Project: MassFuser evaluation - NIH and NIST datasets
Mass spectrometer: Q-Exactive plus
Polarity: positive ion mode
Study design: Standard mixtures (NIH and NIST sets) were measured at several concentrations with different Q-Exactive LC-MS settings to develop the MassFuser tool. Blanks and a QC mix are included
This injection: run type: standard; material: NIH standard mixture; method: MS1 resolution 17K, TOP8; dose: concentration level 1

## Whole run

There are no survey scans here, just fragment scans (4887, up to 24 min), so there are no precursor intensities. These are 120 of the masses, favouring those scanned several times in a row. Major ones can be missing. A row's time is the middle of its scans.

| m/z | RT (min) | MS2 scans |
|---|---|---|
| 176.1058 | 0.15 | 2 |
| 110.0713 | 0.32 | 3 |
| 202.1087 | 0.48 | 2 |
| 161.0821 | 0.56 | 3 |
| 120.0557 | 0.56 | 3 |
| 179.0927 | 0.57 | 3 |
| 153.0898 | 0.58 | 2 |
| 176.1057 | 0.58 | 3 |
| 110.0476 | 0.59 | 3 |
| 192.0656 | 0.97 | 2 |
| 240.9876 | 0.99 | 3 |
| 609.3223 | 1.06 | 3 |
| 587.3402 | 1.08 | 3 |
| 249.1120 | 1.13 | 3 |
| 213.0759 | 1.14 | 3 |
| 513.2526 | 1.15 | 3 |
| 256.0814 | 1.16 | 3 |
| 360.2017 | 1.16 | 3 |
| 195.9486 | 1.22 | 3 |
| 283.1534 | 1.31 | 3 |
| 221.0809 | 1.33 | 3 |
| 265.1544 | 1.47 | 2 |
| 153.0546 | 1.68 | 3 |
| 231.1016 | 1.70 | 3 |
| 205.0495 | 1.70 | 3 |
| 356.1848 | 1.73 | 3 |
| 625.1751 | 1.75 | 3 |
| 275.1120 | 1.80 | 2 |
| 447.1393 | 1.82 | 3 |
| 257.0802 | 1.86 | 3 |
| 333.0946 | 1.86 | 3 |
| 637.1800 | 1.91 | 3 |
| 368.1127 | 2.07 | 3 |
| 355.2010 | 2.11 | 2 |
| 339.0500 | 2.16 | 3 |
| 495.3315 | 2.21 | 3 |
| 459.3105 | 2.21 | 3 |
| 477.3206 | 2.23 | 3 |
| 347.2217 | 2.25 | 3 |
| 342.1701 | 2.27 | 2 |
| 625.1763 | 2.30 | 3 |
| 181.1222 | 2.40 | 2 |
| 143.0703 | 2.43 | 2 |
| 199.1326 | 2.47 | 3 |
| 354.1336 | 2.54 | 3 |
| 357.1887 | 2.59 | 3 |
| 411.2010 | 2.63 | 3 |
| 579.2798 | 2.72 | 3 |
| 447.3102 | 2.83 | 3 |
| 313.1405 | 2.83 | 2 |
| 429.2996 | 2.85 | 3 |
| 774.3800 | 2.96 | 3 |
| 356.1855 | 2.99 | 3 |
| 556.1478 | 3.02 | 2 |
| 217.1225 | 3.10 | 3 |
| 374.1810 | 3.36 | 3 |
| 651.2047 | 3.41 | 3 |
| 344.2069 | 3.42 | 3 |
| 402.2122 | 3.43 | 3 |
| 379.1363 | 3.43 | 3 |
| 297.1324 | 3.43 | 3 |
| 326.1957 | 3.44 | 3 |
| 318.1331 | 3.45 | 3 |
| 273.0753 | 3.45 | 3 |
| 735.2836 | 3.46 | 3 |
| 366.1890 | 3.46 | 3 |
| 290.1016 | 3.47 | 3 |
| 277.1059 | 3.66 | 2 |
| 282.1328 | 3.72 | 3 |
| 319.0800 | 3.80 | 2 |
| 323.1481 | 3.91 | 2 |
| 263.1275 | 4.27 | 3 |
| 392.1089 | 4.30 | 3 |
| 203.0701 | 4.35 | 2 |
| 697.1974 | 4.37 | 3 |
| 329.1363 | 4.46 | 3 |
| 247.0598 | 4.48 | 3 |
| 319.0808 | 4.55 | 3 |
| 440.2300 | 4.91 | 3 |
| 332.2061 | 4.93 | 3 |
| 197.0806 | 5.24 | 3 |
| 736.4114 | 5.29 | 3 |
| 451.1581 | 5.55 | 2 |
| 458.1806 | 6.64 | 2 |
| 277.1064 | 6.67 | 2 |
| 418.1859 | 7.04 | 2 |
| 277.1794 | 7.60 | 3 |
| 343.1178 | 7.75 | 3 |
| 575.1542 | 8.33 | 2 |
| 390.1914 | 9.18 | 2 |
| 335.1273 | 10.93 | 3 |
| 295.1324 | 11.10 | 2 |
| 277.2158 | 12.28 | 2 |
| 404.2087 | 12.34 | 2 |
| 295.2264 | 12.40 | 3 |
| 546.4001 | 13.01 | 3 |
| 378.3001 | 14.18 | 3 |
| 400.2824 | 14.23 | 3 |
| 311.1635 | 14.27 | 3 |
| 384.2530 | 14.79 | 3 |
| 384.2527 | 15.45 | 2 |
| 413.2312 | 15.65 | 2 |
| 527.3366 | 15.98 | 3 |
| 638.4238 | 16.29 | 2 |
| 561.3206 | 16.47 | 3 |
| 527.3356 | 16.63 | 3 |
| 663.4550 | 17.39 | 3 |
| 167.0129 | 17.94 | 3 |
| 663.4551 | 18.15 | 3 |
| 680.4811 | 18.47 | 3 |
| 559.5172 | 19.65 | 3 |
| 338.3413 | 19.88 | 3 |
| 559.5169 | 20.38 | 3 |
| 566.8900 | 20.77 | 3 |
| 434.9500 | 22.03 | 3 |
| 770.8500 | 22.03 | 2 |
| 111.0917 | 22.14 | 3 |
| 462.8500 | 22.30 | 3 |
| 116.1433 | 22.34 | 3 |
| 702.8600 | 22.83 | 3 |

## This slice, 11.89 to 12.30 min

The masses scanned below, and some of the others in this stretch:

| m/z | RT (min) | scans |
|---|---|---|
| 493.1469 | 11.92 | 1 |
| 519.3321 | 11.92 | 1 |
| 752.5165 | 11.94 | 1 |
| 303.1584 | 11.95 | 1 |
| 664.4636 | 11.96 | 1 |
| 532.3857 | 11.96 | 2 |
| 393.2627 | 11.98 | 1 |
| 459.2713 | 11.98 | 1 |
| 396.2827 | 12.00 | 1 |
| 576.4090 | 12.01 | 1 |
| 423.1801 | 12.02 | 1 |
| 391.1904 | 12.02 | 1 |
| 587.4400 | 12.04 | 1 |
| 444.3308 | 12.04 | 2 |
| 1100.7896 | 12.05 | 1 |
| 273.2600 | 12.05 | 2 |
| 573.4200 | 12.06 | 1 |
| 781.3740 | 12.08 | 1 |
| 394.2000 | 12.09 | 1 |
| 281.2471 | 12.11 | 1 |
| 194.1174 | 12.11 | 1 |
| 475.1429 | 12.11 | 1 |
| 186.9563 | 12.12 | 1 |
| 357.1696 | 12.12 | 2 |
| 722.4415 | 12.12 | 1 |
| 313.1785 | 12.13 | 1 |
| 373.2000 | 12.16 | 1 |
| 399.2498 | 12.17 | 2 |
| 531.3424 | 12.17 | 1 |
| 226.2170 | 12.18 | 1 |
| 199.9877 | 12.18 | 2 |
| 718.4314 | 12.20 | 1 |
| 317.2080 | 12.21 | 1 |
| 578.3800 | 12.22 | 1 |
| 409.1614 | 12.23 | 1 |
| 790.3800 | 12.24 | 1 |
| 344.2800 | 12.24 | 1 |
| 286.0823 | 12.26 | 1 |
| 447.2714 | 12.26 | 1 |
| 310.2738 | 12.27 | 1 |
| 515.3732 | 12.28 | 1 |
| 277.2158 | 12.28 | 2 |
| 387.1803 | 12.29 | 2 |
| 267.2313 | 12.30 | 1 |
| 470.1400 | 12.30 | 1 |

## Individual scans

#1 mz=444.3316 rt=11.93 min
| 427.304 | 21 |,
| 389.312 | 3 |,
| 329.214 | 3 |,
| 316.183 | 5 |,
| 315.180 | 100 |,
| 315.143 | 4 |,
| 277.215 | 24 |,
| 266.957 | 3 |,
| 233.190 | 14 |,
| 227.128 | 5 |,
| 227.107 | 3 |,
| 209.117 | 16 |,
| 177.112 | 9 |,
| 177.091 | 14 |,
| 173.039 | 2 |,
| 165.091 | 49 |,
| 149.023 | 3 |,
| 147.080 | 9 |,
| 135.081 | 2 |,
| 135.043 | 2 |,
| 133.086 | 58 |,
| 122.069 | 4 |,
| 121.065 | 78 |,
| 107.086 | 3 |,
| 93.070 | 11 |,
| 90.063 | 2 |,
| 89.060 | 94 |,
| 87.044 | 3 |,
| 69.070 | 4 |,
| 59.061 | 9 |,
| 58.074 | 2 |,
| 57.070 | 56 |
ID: [M+NH4]+ of C24H42O6, probably CC(C)(C)CC(C)(C)c1ccc(OCCOCCOCCOCCOCCO)cc1.
Chance of each structure for C24H42O6 [M+NH4]+: CC(C)(C)CC(C)(C)c1ccc(OCCOCCOCCOCCOCCO)cc1, p=76%; none of these, p=24%
Peak assignments: 427.304 C24H43O6+; 315.180 C16H27O6+ from *c1ccc(OCCOCCOCCOCCOCCO)cc1; 233.190 C16H25O+ from *CCOc1ccc(C(C)(C)CC(C)(C)C)cc1; 227.128 C12H19O4+; 209.117 C12H17O3+; 177.091 C11H13O2+; 165.091 C10H13O2+; 147.080 C10H11O+; 121.065 C8H9O+; 93.070 C7H9+; 57.070 C4H9+ from *C(C)(C)C

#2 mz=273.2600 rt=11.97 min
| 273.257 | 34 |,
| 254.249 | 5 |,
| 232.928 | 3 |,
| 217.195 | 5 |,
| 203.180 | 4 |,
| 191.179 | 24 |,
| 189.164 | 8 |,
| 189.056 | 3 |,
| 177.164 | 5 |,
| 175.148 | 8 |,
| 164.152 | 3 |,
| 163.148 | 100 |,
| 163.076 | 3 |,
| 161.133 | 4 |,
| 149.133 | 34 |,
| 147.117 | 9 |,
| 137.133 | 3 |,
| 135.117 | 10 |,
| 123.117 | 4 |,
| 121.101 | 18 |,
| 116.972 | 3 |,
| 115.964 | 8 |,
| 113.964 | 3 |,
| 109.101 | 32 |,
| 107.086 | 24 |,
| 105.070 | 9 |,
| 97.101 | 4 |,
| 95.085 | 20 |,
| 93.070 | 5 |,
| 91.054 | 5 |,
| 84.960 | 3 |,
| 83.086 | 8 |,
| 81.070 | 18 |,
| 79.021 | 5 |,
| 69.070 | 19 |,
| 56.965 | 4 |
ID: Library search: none. No formula scored well. Fragments with one fitting formula: 69.070 C5H9+.

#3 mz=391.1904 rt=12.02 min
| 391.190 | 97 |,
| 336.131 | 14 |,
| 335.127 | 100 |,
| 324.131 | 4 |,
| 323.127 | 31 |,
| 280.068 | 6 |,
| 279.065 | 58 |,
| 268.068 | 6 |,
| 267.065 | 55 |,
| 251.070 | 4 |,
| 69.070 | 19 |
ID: C25H26O4, seen as [M+H]+. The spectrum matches Erysubin F, CC(C)=CCc1cc(-c2coc3c(CC=C(C)C)c(O)ccc3c2=O)ccc1O (MSI level 2). Compound class: Isoflavonoids.
Peak assignments: 391.190 C25H27O4+ (precursor); 335.127 C21H19O4+; 323.127 C20H19O4+; 279.065 C17H11O4+; 267.065 C16H11O4+; 251.070 C16H11O3+; 69.070 C5H9+ from *CC=C(C)C

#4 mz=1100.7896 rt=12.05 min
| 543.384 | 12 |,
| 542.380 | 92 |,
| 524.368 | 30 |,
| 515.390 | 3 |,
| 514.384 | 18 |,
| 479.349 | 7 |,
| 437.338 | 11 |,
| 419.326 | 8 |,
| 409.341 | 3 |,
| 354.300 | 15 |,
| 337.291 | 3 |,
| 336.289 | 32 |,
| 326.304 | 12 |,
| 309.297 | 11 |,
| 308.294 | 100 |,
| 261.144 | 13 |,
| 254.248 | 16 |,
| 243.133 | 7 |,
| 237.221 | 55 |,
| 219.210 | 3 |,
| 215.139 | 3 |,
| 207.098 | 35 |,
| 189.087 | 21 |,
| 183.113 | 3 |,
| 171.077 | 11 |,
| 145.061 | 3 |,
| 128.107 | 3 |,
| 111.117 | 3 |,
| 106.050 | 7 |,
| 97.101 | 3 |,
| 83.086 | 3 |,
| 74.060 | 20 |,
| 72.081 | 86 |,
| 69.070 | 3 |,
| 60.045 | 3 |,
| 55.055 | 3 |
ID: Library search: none. No formula scored well. Fragments with one fitting formula: 106.050 C3H8NO3+, 74.060 C3H8NO+, 72.081 C4H10N+.

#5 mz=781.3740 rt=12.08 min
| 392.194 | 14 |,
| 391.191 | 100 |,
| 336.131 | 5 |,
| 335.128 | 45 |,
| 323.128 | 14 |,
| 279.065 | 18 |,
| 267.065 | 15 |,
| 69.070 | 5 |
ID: Appears at about the same time as scan 3, and the two masses fit one molecule, C25H26O4, as [M+H]+ there and [2M+H]+ here. That would make the ion C50H53O8+.
Peak assignments: 391.191 C25H27O4+; 335.128 C21H19O4+; 323.128 C20H19O4+; 279.065 C17H11O4+; 267.065 C16H11O4+; 69.070 C5H9+

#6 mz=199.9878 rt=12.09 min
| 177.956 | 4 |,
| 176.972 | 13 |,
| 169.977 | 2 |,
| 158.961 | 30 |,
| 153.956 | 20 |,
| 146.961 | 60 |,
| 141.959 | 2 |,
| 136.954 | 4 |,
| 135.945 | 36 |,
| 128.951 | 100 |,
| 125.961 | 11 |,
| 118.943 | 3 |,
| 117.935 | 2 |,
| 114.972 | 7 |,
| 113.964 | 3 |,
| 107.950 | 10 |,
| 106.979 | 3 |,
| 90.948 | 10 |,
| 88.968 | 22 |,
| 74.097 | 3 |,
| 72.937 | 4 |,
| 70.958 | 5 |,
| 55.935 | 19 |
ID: Reads as inorganic or metal-containing ion.

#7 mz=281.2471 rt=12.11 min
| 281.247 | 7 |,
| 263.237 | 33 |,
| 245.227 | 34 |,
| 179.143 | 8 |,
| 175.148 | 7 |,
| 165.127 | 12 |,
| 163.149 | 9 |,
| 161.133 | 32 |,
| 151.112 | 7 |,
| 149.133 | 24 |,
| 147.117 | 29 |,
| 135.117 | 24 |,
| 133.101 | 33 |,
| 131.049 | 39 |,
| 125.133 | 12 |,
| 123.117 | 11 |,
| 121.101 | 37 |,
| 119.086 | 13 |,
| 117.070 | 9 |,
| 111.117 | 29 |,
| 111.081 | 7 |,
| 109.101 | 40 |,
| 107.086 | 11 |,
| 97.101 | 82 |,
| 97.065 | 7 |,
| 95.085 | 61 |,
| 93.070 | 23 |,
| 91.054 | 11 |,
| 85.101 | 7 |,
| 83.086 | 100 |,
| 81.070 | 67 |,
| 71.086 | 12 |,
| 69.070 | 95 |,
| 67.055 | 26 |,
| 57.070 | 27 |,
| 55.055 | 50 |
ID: Composition C18H33O2+; not identified further.
Peak assignments: 281.247 C18H33O2+ (precursor); 263.237 C18H31O+; 245.227 C18H29+; 179.143 C12H19O+; 165.127 C11H17O+; 163.149 C12H19+; 151.112 C10H15O+; 149.133 C11H17+; 147.117 C11H15+; 135.117 C10H15+; 133.101 C10H13+; 125.133 C9H17+; 123.117 C9H15+; 121.101 C9H13+; 119.086 C9H11+; 117.070 C9H9+; 111.117 C8H15+; 111.081 C7H11O+; 109.101 C8H13+; 107.086 C8H11+; 97.101 C7H13+; 97.065 C6H9O+; 95.085 C7H11+; 93.070 C7H9+; 91.054 C7H7+; 85.101 C6H13+; 83.086 C6H11+; 81.070 C6H9+; 71.086 C5H11+; 69.070 C5H9+; 67.055 C5H7+; 57.070 C4H9+; 55.055 C4H7+

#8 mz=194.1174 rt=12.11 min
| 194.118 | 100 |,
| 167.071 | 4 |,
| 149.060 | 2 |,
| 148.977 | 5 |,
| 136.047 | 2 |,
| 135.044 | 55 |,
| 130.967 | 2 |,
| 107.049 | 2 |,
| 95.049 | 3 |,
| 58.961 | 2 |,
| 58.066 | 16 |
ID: Tentatively (4-carboxyphenyl)methyl-trimethylazanium, C[N+](C)(C)Cc1ccc(C(=O)O)cc1 (C11H16NO2, [M]+).
Chance of each structure for C11H16NO2 [M]+: (4-carboxyphenyl)methyl-trimethylazanium, C[N+](C)(C)Cc1ccc(C(=O)O)cc1, p=56%; (3-carboxyphenyl)methyl-trimethylazanium, C[N+](C)(C)Cc1cccc(C(=O)O)c1, p=6%; none of these, p=38%
Peak assignments: 194.118 C11H16NO2+ (precursor); 149.060 C9H9O2+; 135.044 C8H7O2+; 107.049 C7H7O+; 95.049 C6H7O+; 58.066 C3H8N+

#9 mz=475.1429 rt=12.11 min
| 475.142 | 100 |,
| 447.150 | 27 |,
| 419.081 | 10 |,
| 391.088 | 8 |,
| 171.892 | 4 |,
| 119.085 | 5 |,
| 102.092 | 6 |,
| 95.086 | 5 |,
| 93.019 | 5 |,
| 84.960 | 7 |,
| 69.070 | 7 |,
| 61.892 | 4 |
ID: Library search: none. No formula scored well. Losses from the precursor: CO to 447.150, C4H8 to 419.081. Fragments with one fitting formula: 119.085 C9H11+, 102.092 C5H12NO+, 95.086 C7H11+, 69.070 C5H9+.

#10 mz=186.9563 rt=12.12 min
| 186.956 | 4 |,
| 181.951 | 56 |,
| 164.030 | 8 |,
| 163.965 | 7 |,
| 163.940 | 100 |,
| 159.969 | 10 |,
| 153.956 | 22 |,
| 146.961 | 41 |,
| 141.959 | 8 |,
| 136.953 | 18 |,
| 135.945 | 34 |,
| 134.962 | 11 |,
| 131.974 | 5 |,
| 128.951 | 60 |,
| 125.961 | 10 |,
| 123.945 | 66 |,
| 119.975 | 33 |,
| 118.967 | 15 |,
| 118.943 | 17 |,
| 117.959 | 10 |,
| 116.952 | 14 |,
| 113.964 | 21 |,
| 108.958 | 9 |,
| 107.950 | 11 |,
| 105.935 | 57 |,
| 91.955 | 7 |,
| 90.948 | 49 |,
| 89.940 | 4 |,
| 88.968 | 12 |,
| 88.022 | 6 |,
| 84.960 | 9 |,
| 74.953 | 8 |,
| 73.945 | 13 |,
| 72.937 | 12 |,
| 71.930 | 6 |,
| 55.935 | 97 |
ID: Reads as inorganic or metal-containing ion.

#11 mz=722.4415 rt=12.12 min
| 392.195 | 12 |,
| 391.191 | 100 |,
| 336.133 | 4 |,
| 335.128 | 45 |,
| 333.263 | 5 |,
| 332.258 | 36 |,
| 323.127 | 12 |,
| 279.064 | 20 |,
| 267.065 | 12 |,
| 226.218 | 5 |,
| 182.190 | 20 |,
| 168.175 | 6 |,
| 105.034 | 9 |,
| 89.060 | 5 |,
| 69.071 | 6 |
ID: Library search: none. No formula scored well. Fragments with one fitting formula: 168.175 C11H22N+, 69.071 C5H9+.

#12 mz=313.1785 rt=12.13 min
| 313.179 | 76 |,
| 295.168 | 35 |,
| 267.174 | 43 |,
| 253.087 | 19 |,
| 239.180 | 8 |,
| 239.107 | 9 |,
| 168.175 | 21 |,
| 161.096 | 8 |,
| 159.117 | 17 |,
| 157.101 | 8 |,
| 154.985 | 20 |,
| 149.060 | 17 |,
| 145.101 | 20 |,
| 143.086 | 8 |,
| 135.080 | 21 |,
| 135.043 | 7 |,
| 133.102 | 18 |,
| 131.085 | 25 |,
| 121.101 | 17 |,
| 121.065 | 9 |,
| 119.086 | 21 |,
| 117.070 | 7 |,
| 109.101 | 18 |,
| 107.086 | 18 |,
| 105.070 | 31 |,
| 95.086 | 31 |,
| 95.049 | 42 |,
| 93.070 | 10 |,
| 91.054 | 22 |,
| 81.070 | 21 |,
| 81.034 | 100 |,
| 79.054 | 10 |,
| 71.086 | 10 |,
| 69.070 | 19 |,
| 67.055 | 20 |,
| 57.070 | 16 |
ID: Composition C20H25O3+; not identified further.
Peak assignments: 313.179 C20H25O3+ (precursor); 295.168 C20H23O2+; 267.174 C19H23O+; 239.180 C18H23+; 239.107 C16H15O2+; 161.096 C11H13O+; 159.117 C12H15+; 157.101 C12H13+; 149.060 C9H9O2+; 145.101 C11H13+; 143.086 C11H11+; 135.080 C9H11O+; 135.043 C8H7O2+; 133.102 C10H13+; 131.085 C10H11+; 121.101 C9H13+; 121.065 C8H9O+; 119.086 C9H11+; 117.070 C9H9+; 109.101 C8H13+; 107.086 C8H11+; 105.070 C8H9+; 95.086 C7H11+; 95.049 C6H7O+; 93.070 C7H9+; 91.054 C7H7+; 81.070 C6H9+; 81.034 C5H5O+; 79.054 C6H7+; 71.086 C5H11+; 69.070 C5H9+; 67.055 C5H7+; 57.070 C4H9+

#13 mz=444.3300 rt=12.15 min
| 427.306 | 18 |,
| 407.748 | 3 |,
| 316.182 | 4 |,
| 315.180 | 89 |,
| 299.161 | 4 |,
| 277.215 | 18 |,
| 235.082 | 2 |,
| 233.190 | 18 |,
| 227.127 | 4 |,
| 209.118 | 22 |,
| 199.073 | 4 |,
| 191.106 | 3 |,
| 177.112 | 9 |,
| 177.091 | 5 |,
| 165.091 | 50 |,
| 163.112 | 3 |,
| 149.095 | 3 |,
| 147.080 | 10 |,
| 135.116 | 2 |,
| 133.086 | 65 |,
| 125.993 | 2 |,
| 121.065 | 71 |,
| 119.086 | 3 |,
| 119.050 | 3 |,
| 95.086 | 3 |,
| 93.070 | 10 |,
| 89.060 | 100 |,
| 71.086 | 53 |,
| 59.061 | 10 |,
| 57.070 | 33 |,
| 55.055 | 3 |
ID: [M+NH4]+ of C24H42O6, probably CC(C)(C)CC(C)(C)c1ccc(OCCOCCOCCOCCOCCO)cc1. Likely class: Benzene and substituted derivatives.
Chance of each structure for C24H42O6 [M+NH4]+: CC(C)(C)CC(C)(C)c1ccc(OCCOCCOCCOCCOCCO)cc1, p=76%; none of these, p=24%
Peak assignments: 427.306 C24H43O6+; 315.180 C16H27O6+ from *c1ccc(OCCOCCOCCOCCOCCO)cc1; 233.190 C16H25O+ from *CCOc1ccc(C(C)(C)CC(C)(C)C)cc1; 209.118 C12H17O3+; 177.091 C11H13O2+; 165.091 C10H13O2+; 147.080 C10H11O+; 121.065 C8H9O+; 93.070 C7H9+; 71.086 C5H11+ from *CC(C)(C)C; 57.070 C4H9+ from *C(C)(C)C

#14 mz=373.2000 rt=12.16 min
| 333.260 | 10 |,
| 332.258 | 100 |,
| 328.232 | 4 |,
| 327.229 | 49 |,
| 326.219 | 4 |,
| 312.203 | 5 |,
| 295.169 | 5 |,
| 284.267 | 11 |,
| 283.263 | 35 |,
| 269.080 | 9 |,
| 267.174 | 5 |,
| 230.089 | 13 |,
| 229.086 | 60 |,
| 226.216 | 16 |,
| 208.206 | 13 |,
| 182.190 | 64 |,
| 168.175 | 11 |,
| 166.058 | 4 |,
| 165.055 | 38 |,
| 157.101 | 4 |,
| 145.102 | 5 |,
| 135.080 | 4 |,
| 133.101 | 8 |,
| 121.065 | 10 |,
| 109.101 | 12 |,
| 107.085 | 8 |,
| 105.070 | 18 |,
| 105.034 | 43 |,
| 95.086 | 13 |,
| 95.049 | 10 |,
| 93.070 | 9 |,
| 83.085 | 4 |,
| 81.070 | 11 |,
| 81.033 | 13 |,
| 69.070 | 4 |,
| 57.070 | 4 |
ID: Tentative composition C22H29O5+. Much of the strong signal is not assigned to this ion.

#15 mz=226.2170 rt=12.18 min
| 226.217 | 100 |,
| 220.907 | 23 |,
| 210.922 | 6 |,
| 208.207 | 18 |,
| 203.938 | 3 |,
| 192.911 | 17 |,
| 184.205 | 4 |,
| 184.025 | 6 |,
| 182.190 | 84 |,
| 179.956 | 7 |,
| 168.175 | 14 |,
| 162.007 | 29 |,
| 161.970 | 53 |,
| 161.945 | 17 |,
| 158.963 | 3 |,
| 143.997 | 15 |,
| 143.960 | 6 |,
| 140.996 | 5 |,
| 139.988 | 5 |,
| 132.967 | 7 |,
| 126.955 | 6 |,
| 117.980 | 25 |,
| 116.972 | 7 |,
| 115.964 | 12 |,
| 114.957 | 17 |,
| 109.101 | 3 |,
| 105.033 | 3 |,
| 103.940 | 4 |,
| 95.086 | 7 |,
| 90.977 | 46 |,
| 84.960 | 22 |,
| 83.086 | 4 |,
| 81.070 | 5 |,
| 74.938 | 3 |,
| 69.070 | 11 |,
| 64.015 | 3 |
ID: Tentative composition C14H28NO+. Much of the strong signal is not assigned to this ion.

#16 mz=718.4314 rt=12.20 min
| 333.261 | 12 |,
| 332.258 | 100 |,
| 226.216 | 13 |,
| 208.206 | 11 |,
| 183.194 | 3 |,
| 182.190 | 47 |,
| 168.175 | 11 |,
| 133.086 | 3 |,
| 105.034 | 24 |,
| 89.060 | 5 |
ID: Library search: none. Ranked ion formulas (unconfirmed): C43H60NO8+, score 0.39. Fragments with one fitting formula: 168.175 C11H22N+, 89.060 C4H9O2+.

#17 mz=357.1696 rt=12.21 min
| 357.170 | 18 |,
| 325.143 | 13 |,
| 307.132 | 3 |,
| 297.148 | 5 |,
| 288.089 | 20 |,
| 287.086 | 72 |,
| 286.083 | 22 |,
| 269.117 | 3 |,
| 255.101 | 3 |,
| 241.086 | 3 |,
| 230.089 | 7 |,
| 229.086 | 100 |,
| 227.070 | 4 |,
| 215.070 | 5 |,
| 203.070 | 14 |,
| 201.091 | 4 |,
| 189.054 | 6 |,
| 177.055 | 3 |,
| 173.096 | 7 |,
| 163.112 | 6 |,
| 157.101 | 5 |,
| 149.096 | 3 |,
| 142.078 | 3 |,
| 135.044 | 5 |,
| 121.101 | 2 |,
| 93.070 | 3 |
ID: Likely formula C21H24O5 ([M+H]+, ion C21H25O5+). Likely class: Coumarins and derivatives.
Peak assignments: 357.170 C21H25O5+ (precursor); 325.143 C20H21O4+; 297.148 C19H21O3+; 286.083 C16H14O5+•; 229.086 C14H13O3+; 227.070 C14H11O3+; 215.070 C13H11O3+; 203.070 C12H11O3+; 189.054 C11H9O3+; 173.096 C12H13O+; 163.112 C11H15O+; 157.101 C12H13+; 135.044 C8H7O2+

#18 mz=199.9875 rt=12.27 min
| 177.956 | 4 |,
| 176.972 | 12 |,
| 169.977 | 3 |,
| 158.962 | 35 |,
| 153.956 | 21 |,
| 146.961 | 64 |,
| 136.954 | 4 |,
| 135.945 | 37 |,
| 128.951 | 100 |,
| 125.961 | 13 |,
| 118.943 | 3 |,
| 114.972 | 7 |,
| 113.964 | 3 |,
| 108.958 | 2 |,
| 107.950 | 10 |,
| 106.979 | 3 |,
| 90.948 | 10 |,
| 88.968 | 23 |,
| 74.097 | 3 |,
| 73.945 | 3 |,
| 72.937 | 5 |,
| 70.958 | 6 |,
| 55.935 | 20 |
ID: Reads as inorganic or metal-containing ion.

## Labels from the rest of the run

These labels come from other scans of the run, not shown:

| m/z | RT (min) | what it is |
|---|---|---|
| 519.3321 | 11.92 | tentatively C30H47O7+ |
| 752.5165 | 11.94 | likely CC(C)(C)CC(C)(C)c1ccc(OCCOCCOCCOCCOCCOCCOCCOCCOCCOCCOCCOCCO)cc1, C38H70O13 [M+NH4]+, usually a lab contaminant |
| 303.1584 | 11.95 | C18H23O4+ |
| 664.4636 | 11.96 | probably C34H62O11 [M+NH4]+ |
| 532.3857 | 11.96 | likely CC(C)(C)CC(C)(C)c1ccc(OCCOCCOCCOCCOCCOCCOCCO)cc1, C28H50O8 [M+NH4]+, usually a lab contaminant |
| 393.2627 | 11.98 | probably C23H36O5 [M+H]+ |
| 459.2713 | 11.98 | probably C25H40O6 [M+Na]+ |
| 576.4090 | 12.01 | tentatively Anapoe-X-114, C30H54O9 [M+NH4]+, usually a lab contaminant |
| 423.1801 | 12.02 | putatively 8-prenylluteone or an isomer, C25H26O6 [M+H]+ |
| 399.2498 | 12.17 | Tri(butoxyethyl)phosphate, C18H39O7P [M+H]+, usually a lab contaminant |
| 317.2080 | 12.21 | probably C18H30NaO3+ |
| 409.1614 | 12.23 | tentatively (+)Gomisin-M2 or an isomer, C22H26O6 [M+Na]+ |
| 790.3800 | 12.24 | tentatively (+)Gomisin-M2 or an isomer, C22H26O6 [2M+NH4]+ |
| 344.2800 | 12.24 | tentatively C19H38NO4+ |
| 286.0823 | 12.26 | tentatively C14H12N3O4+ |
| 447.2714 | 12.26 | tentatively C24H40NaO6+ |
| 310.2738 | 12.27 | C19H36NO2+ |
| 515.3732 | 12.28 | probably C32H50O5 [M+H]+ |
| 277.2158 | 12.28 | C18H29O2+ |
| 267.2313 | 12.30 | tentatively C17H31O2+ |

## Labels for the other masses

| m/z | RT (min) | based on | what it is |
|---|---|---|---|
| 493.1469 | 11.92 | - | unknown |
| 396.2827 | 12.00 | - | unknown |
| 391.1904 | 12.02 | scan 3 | putatively Erysubin F, C25H26O4 [M+H]+ |
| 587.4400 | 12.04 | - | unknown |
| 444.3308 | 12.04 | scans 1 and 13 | likely CC(C)(C)CC(C)(C)c1ccc(OCCOCCOCCOCCOCCO)cc1, C24H42O6 [M+NH4]+, usually a lab contaminant |
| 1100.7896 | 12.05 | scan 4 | unknown |
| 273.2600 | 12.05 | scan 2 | unknown |
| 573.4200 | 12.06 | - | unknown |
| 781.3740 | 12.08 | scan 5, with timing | probably [2M+H]+ of the molecule that gives 391.1904 (putatively Erysubin F) |
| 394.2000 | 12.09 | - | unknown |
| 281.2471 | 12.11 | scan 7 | C18H33O2+ |
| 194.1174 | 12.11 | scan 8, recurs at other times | tentatively (4-carboxyphenyl)methyl-trimethylazanium, C11H16NO2 [M]+, usually a lab contaminant (perhaps background, or a peak's tail) |
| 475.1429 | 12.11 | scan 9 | unknown |
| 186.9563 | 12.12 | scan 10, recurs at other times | probably an inorganic or metal-containing ion (perhaps background, or a peak's tail) |
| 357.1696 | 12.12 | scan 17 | probably C21H24O5 [M+H]+ |
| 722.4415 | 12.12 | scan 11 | unknown |
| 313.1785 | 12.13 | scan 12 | C20H25O3+ |
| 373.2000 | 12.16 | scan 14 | tentatively C22H29O5+ (the spectrum may be mixed) |
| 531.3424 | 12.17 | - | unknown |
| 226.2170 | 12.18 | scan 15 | tentatively C14H28NO+ (the spectrum may be mixed) |
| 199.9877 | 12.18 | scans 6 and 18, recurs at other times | probably an inorganic or metal-containing ion (perhaps background, or a peak's tail) |
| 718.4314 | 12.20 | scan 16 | unknown |
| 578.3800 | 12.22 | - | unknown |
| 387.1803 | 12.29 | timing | probably [M+H]+ of the molecule that gives 409.1614 (tentatively (+)Gomisin-M2 or an isomer) |
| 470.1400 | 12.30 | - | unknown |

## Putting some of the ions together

- At 12.02 min, 2 masses probably come from one molecule, putatively Erysubin F (C25H26O4): 391.1904 [M+H]+ and 781.3740 [2M+H]+.
- At 12.23 min, 2 masses probably come from one molecule, tentatively (+)Gomisin-M2 or an isomer (C22H26O6): 409.1614 [M+Na]+ and 387.1803 [M+H]+.